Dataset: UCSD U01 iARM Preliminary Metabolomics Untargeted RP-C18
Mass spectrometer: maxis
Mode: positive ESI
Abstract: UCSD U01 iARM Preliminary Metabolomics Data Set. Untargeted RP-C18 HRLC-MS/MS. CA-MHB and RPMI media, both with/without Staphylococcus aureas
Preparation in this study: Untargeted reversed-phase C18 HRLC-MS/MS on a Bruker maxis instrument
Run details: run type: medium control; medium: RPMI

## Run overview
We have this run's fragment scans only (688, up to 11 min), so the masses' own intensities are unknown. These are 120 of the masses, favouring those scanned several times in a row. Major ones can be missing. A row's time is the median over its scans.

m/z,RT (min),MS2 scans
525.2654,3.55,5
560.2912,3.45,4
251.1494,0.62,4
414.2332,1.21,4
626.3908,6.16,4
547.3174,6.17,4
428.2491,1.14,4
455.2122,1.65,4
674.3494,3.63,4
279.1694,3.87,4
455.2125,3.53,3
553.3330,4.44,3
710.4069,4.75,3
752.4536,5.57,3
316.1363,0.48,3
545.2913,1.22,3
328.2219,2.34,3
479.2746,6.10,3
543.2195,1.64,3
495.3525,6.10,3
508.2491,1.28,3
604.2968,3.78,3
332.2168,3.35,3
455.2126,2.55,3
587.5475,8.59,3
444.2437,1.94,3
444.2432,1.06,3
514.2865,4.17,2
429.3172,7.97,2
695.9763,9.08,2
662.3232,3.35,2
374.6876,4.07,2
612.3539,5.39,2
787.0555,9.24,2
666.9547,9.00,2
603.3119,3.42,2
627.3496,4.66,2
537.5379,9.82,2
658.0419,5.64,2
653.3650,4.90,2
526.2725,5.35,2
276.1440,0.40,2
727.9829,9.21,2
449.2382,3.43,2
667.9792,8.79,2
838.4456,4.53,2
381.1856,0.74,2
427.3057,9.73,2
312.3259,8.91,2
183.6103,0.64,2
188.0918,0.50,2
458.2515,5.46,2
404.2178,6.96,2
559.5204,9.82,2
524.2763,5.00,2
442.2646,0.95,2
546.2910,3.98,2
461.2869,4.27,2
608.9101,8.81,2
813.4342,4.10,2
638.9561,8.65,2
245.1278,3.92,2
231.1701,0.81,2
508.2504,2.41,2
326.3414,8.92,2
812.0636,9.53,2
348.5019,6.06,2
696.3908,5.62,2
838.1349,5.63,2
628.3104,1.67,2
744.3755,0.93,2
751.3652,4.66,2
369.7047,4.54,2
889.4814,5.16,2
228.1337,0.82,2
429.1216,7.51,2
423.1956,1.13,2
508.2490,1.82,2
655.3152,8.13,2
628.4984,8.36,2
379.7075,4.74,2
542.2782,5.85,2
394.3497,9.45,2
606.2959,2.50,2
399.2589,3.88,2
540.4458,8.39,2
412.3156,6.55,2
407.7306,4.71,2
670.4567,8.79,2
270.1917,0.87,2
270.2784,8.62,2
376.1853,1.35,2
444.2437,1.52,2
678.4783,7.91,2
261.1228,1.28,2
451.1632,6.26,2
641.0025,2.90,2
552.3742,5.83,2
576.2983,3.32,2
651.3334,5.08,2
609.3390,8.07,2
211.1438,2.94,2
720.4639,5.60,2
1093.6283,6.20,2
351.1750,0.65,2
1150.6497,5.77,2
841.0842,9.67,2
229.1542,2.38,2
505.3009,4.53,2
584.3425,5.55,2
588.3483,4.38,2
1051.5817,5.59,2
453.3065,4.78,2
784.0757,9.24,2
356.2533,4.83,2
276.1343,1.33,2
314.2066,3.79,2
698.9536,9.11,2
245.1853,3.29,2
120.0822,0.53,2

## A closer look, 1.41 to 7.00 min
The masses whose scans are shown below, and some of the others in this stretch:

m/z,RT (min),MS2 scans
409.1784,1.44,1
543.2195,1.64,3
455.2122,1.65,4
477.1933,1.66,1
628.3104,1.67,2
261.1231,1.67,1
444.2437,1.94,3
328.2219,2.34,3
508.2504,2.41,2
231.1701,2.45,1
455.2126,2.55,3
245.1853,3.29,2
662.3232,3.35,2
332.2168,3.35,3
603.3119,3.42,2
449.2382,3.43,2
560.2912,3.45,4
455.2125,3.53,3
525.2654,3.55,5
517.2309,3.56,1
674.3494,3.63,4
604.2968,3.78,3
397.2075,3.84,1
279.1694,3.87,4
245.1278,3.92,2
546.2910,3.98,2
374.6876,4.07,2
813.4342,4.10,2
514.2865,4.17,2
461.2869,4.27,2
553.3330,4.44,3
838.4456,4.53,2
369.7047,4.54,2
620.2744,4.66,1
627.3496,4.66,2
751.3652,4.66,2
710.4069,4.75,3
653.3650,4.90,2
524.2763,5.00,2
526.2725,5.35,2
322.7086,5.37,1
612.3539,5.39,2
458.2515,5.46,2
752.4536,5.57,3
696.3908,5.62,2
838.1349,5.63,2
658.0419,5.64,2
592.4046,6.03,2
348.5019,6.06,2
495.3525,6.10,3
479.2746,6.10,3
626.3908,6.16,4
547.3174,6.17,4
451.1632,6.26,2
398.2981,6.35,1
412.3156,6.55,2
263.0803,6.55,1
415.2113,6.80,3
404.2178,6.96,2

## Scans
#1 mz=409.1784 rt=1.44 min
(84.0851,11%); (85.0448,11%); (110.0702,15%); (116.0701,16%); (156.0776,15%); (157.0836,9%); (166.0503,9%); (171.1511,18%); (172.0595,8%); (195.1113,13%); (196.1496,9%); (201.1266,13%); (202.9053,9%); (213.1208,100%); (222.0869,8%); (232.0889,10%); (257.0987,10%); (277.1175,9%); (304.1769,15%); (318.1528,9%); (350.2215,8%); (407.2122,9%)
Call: Low-mass fragments fit 116.0701 C5H10NO2+.

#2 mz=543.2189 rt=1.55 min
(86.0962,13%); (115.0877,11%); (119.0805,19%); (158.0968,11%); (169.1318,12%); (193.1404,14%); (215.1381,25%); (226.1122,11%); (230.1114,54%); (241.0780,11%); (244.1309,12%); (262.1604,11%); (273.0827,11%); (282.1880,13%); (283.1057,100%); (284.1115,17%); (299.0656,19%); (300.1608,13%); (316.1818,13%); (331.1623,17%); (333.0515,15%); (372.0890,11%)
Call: Composition C28H32N4NaO6+; not identified further. A better scan would help confirm this. (p = 0.95).
Peak assignments: 86.0962 = C5H12N+; 115.0877 = C5H11N2O+; 119.0805 = C4H11N2O2+; 158.0968 = C11H12N+; 169.1318 = C7H18N2NaO+; 230.1114 = C7H17N3NaO4+; 282.1880 = C19H24NO+

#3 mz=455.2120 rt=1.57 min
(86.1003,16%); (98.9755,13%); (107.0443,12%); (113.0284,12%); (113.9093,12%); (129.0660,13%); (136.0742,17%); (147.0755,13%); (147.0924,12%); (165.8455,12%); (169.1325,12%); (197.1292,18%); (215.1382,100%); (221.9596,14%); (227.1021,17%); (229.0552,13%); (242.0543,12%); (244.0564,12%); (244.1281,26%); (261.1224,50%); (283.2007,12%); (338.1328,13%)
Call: Likely formula C20H30N4O8 ([M+H]+, ion C20H31N4O8+). A better scan would help confirm this. (p = 0.82).
Peak assignments: 107.0443 = C2H7N2O3+; 129.0660 = C5H9N2O2+; 147.0755 = C5H11N2O3+; 147.0924 = C9H11N2+; 169.1325 = C9H17N2O+; 197.1292 = C10H17N2O2+; 215.1382 = C10H19N2O3+; 244.0564 = C8H10N3O6+; 244.1281 = C10H18N3O4+; 338.1328 = C15H20N3O6+
Possible structures for C20H30N4O8 [M+H]+ (probability): CC(C)C(NC(=O)C1CCCN1C(=O)C(CCC(=O)O)NC(=O)C1CCC(=O)N1)C(=O)O (in silico) 11%; other 89%

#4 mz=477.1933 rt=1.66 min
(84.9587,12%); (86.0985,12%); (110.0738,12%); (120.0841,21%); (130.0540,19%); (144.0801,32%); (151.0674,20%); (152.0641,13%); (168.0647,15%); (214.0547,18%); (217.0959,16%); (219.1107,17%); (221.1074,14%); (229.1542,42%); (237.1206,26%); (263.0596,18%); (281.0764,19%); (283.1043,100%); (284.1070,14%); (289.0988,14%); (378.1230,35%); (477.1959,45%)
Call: Appears at about the same time as scan 3, and the two masses fit one molecule, C20H30N4O8, as [M+H]+ there and [M+Na]+ here. So this ion is probably C20H30N4NaO8+.
Peak assignments: 86.0985 = C5H12N+; 263.0596 = C5H12N4NaO7+; 378.1230 = C18H20NO8+; 477.1959 = precursor

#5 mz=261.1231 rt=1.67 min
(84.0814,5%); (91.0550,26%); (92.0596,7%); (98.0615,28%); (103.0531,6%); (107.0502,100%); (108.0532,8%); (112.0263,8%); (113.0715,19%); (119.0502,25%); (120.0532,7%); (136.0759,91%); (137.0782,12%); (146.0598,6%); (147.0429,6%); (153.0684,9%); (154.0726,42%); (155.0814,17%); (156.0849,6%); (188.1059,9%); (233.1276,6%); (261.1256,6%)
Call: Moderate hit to cyclo(tyrosyl-prolyl), O=C1NC(Cc2ccc(O)cc2)C(=O)N2CCCC12; C14H16N2O3 as [M+H]+. The formula is firmer than the structure. Belongs to Carboxylic acids and derivatives.
Peak assignments: 91.0550 = C7H7+; 98.0615 = C5H8NO+; 107.0502 = C7H7O+; 113.0715 = C5H9N2O+; 119.0502 = C8H7O+; 136.0759 = C8H10NO+; 147.0429 = C9H7O2+; 155.0814 = C7H11N2O2+; 188.1059 = C12H14NO+ loss of C2H3NO2; 233.1276 = C13H17N2O2+ loss of CO; 261.1256 = precursor

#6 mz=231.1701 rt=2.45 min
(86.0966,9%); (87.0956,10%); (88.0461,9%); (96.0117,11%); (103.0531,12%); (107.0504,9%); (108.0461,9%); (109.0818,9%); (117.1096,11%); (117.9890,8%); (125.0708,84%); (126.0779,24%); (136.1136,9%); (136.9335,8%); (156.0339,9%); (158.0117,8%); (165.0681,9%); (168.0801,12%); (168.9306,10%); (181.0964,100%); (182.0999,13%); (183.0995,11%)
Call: Low-mass fragments fit 86.0966 C5H12N+.

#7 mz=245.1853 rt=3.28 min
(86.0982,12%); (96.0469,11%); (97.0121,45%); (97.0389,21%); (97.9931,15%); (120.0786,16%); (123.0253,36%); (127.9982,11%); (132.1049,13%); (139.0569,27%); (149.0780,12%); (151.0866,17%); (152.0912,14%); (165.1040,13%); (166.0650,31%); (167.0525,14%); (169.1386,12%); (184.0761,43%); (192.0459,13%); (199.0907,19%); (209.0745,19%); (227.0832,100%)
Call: Low-mass fragments fit 86.0982 C5H12N+.

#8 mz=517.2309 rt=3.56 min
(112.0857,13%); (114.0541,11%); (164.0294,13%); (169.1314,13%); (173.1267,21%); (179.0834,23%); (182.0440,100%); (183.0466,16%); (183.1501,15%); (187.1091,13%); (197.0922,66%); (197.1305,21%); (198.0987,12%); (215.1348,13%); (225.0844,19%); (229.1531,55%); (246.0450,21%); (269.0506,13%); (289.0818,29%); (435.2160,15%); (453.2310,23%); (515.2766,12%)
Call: No annotation.

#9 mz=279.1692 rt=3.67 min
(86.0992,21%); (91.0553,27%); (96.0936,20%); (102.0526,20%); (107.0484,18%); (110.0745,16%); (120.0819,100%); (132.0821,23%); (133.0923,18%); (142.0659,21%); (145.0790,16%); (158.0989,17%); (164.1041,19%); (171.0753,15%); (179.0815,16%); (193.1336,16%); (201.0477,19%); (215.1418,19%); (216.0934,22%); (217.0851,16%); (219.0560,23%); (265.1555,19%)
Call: Best ion formula, uncertain: C15H23N2O3+. A better scan would help confirm this. Some main peaks are unassigned, so the spectrum may be mixed.

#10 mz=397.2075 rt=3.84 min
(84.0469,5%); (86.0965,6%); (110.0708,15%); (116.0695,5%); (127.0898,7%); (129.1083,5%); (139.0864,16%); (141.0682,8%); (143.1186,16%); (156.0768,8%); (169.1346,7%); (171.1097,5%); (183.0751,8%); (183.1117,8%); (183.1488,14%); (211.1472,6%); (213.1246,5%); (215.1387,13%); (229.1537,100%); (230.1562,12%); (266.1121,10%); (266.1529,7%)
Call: Likely formula C18H28N4O6 ([M+H]+, ion C18H29N4O6+). A better scan would help confirm this. (p = 0.86).
Peak assignments: 86.0965 = C5H12N+; 110.0708 = C5H8N3+; 139.0864 = C7H11N2O+; 141.0682 = C6H9N2O2+; 143.1186 = C7H15N2O+; 156.0768 = C6H10N3O2+; 169.1346 = C9H17N2O+; 183.1117 = C9H15N2O2+; 183.1488 = C10H19N2O+; 213.1246 = C10H17N2O3+; 215.1387 = C10H19N2O3+; 229.1537 = C11H21N2O3+; 266.1121 = C12H16N3O4+; 266.1529 = C13H20N3O3+
Possible structures for C18H28N4O6 [M+H]+ (probability): CCC(C)C(NC(=O)C1CCCN1C(=O)CNC(=O)C1CCC(=O)N1)C(=O)O (in silico) 10%; CC(C)CC(NC(=O)C1CCCN1C(=O)CNC(=O)C1CCC(=O)N1)C(=O)O (in silico) 5%; other 85%

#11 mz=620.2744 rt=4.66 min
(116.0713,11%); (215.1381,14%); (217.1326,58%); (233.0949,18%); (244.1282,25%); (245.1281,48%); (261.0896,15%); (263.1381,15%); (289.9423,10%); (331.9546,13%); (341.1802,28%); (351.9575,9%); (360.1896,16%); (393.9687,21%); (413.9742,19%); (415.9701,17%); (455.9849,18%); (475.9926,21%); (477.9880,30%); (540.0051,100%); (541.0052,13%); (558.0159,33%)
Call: Likely formula C29H41N5O8S ([M+H]+, ion C29H42N5O8S+). Some main peaks are unassigned, so the spectrum may be mixed.

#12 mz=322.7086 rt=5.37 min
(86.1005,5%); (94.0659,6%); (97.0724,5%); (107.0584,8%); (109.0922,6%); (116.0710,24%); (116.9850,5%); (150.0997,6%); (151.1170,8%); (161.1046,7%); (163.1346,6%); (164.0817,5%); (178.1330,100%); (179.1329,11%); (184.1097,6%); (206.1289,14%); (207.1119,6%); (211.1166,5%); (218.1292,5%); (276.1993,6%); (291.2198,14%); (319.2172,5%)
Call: Low-mass fragments fit 116.0710 C5H10NO2+, 94.0659 C6H8N+.

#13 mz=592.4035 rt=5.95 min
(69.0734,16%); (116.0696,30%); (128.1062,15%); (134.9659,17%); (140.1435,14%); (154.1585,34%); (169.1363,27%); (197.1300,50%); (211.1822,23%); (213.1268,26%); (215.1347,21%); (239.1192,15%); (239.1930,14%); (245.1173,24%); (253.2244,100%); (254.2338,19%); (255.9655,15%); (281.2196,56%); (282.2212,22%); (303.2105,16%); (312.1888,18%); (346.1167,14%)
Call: Low-mass fragments fit 154.1585 C10H20N+, 140.1435 C9H18N+, 116.0696 C5H10NO2+.

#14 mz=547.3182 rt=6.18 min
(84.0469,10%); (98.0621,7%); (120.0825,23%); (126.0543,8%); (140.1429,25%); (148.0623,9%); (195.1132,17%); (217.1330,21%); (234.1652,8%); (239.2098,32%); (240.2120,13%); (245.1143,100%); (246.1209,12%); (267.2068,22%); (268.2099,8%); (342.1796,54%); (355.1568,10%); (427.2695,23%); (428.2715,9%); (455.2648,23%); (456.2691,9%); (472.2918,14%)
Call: Precursor loses C2H5NO2 to 472.2918. Low-mass fragments fit 140.1429 C9H18N+, 98.0621 C5H8NO+.

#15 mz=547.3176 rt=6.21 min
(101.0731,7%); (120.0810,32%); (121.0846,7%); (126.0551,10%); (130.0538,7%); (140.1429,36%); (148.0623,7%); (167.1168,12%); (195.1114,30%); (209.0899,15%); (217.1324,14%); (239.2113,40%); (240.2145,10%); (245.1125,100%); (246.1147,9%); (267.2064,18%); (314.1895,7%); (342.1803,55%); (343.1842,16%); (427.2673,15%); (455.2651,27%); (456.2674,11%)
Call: Low-mass fragments fit 140.1429 C9H18N+, 101.0731 C4H9N2O+.

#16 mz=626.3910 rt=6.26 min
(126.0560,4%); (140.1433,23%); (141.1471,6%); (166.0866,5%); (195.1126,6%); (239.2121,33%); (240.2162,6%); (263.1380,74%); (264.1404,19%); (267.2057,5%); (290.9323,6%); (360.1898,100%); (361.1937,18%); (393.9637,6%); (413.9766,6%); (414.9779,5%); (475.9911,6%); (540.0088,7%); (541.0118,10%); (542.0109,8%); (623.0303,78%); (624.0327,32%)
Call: Best ion formula, uncertain: C34H52N5O6+. (p = 0.58).
Peak assignments: 126.0560 = C6H8NO2+; 140.1433 = C9H18N+; 166.0866 = C9H12NO2+; 195.1126 = C10H15N2O2+; 239.2121 = C14H27N2O+

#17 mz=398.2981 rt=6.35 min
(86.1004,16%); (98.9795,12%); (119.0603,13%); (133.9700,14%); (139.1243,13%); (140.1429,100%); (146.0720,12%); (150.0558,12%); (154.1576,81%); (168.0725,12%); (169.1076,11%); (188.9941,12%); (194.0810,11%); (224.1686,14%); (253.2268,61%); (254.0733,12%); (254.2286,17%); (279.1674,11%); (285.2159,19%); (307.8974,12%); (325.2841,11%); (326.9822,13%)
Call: Low-mass fragments fit 140.1429 C9H18N+, 139.1243 C8H15N2+.

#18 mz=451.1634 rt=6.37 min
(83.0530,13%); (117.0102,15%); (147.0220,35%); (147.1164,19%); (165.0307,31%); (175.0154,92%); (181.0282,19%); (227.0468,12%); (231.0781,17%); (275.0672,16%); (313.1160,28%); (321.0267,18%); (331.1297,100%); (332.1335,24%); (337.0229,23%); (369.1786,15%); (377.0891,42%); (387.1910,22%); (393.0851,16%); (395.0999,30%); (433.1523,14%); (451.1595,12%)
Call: Best ion formula, uncertain: C19H33O8P2+. (p = 0.61).
Peak assignments: 147.1164 = C11H15+; 165.0307 = C5H10O4P+; 175.0154 = C6H8O4P+; 227.0468 = C10H12O4P+; 231.0781 = C10H16O4P+; 313.1160 = C15H23O3P2+; 321.0267 = C11H15O7P2+; 337.0229 = C11H15O8P2+; 377.0891 = C15H23O7P2+ loss of C4H10O; 393.0851 = C15H23O8P2+ loss of C4H10; 395.0999 = C15H25O8P2+ loss of C4H8; 433.1523 = C19H31O7P2+ loss of H2O

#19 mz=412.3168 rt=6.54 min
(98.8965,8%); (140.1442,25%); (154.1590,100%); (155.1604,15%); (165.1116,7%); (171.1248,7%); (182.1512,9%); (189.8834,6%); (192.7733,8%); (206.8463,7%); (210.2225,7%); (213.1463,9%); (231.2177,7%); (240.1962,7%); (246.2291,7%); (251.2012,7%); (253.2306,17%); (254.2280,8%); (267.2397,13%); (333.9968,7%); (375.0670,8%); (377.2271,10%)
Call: Low-mass fragments fit 154.1590 C10H20N+, 140.1442 C9H18N+. Tentative formulas, best first: C22H42N3O4+, score 0.10.

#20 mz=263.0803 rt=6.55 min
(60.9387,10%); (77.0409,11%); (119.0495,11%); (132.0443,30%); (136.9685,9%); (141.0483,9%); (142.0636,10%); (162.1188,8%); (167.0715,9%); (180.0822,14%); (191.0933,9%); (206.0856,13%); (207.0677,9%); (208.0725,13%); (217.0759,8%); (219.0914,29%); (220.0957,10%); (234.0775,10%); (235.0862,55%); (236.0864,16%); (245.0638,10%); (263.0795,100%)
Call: Best ion formula, uncertain: C16H11N2O2+.

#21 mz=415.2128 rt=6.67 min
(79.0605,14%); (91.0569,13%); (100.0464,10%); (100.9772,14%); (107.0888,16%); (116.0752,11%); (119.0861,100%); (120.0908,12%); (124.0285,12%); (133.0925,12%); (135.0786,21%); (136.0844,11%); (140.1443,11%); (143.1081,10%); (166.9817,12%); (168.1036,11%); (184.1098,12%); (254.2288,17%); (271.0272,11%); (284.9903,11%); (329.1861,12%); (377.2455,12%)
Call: Best ion formula, uncertain: C24H31O6+. Some main peaks are unassigned, so the spectrum may be mixed.

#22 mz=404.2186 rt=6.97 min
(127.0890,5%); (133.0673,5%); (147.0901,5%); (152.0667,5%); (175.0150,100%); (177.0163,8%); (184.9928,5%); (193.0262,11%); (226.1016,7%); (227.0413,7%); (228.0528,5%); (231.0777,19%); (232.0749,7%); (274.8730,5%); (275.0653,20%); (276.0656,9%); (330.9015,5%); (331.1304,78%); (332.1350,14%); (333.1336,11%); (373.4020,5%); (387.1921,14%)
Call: Best ion formula, uncertain: C19H35NO6P+. (p = 0.64).
Peak assignments: 175.0150 = C6H8O4P+; 193.0262 = C6H10O5P+; 231.0777 = C10H16O4P+; 232.0749 = C9H15NO4P+; 276.0656 = C10H15NO6P+; 331.1304 = C15H24O6P+ loss of C4H11N; 387.1921 = C19H32O6P+ loss of NH3
Possible structures for C19H31O6P [M+NH4]+ (probability): CC(C)(C)c1ccc(OP2(=O)OCC(CO)(CO)CO2)c(C(C)(C)C)c1 (in silico) 16%; other 84%

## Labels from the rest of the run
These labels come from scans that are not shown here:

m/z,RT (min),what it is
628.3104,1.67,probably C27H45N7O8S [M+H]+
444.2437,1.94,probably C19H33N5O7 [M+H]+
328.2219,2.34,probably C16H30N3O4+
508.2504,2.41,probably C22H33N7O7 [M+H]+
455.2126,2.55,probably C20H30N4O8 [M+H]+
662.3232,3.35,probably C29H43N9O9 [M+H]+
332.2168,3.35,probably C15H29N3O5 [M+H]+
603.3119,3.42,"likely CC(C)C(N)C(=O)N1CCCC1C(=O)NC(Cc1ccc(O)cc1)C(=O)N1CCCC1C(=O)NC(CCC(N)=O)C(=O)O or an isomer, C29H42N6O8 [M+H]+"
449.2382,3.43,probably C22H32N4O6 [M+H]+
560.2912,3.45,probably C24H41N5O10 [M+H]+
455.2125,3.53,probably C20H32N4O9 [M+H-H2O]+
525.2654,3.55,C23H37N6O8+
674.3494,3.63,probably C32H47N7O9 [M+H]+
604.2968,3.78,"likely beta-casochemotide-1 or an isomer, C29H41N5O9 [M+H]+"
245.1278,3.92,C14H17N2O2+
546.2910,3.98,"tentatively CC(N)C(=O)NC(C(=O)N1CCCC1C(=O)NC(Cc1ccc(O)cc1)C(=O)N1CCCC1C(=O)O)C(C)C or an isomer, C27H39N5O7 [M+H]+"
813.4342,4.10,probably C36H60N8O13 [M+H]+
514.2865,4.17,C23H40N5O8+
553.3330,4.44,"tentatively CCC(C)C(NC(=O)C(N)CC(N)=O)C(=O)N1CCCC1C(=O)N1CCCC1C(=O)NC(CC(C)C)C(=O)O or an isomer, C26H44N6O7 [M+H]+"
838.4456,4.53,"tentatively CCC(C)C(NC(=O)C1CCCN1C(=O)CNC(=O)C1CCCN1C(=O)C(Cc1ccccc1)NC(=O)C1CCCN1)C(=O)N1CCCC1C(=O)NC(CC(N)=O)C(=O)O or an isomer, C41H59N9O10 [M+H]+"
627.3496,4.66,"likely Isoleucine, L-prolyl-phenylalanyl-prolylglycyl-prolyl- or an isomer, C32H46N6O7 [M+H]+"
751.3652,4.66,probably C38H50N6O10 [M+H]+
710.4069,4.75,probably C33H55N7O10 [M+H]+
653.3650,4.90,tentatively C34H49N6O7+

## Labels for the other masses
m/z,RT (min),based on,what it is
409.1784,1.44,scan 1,no label
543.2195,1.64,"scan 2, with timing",probably [2M+Na]+ of the molecule that gives 261.1231 (tentatively cyclo(tyrosyl-prolyl) or an isomer)
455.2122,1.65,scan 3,probably C20H30N4O8 [M+H]+
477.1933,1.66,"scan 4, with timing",probably [M+Na]+ of the molecule that gives 455.2122 (C20H30N4O8)
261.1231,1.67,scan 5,"tentatively cyclo(tyrosyl-prolyl) or an isomer, C14H16N2O3 [M+H]+"
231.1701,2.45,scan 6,no label
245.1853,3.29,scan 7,no label
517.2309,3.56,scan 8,no label
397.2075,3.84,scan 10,probably C18H28N4O6 [M+H]+
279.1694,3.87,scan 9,tentatively C15H23N2O3+ (the spectrum may be mixed)
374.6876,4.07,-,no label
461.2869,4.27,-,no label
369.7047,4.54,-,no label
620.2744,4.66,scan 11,probably C29H41N5O8S [M+H]+ (the spectrum may be mixed)
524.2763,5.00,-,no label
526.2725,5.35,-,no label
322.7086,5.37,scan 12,no label
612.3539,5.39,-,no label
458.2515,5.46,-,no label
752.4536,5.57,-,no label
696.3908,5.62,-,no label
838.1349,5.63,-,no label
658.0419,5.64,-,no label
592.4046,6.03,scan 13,no label
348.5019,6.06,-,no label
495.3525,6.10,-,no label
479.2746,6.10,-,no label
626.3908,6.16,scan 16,tentatively C34H52N5O6+
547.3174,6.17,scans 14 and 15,no label
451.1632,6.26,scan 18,tentatively C19H33O8P2+
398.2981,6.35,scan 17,no label
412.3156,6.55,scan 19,no label
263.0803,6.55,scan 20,tentatively C16H11N2O2+
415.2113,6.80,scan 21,tentatively C24H31O6+ (the spectrum may be mixed)
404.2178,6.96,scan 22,tentatively C19H35NO6P+

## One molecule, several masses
- At 1.65 min, 2 masses probably come from one molecule, C20H30N4O8: 455.2122 [M+H]+ and 477.1933 [M+Na]+.
- At 1.67 min, 2 masses probably come from one molecule, tentatively cyclo(tyrosyl-prolyl) or an isomer (C14H16N2O3): 261.1231 [M+H]+ and 543.2195 [2M+Na]+.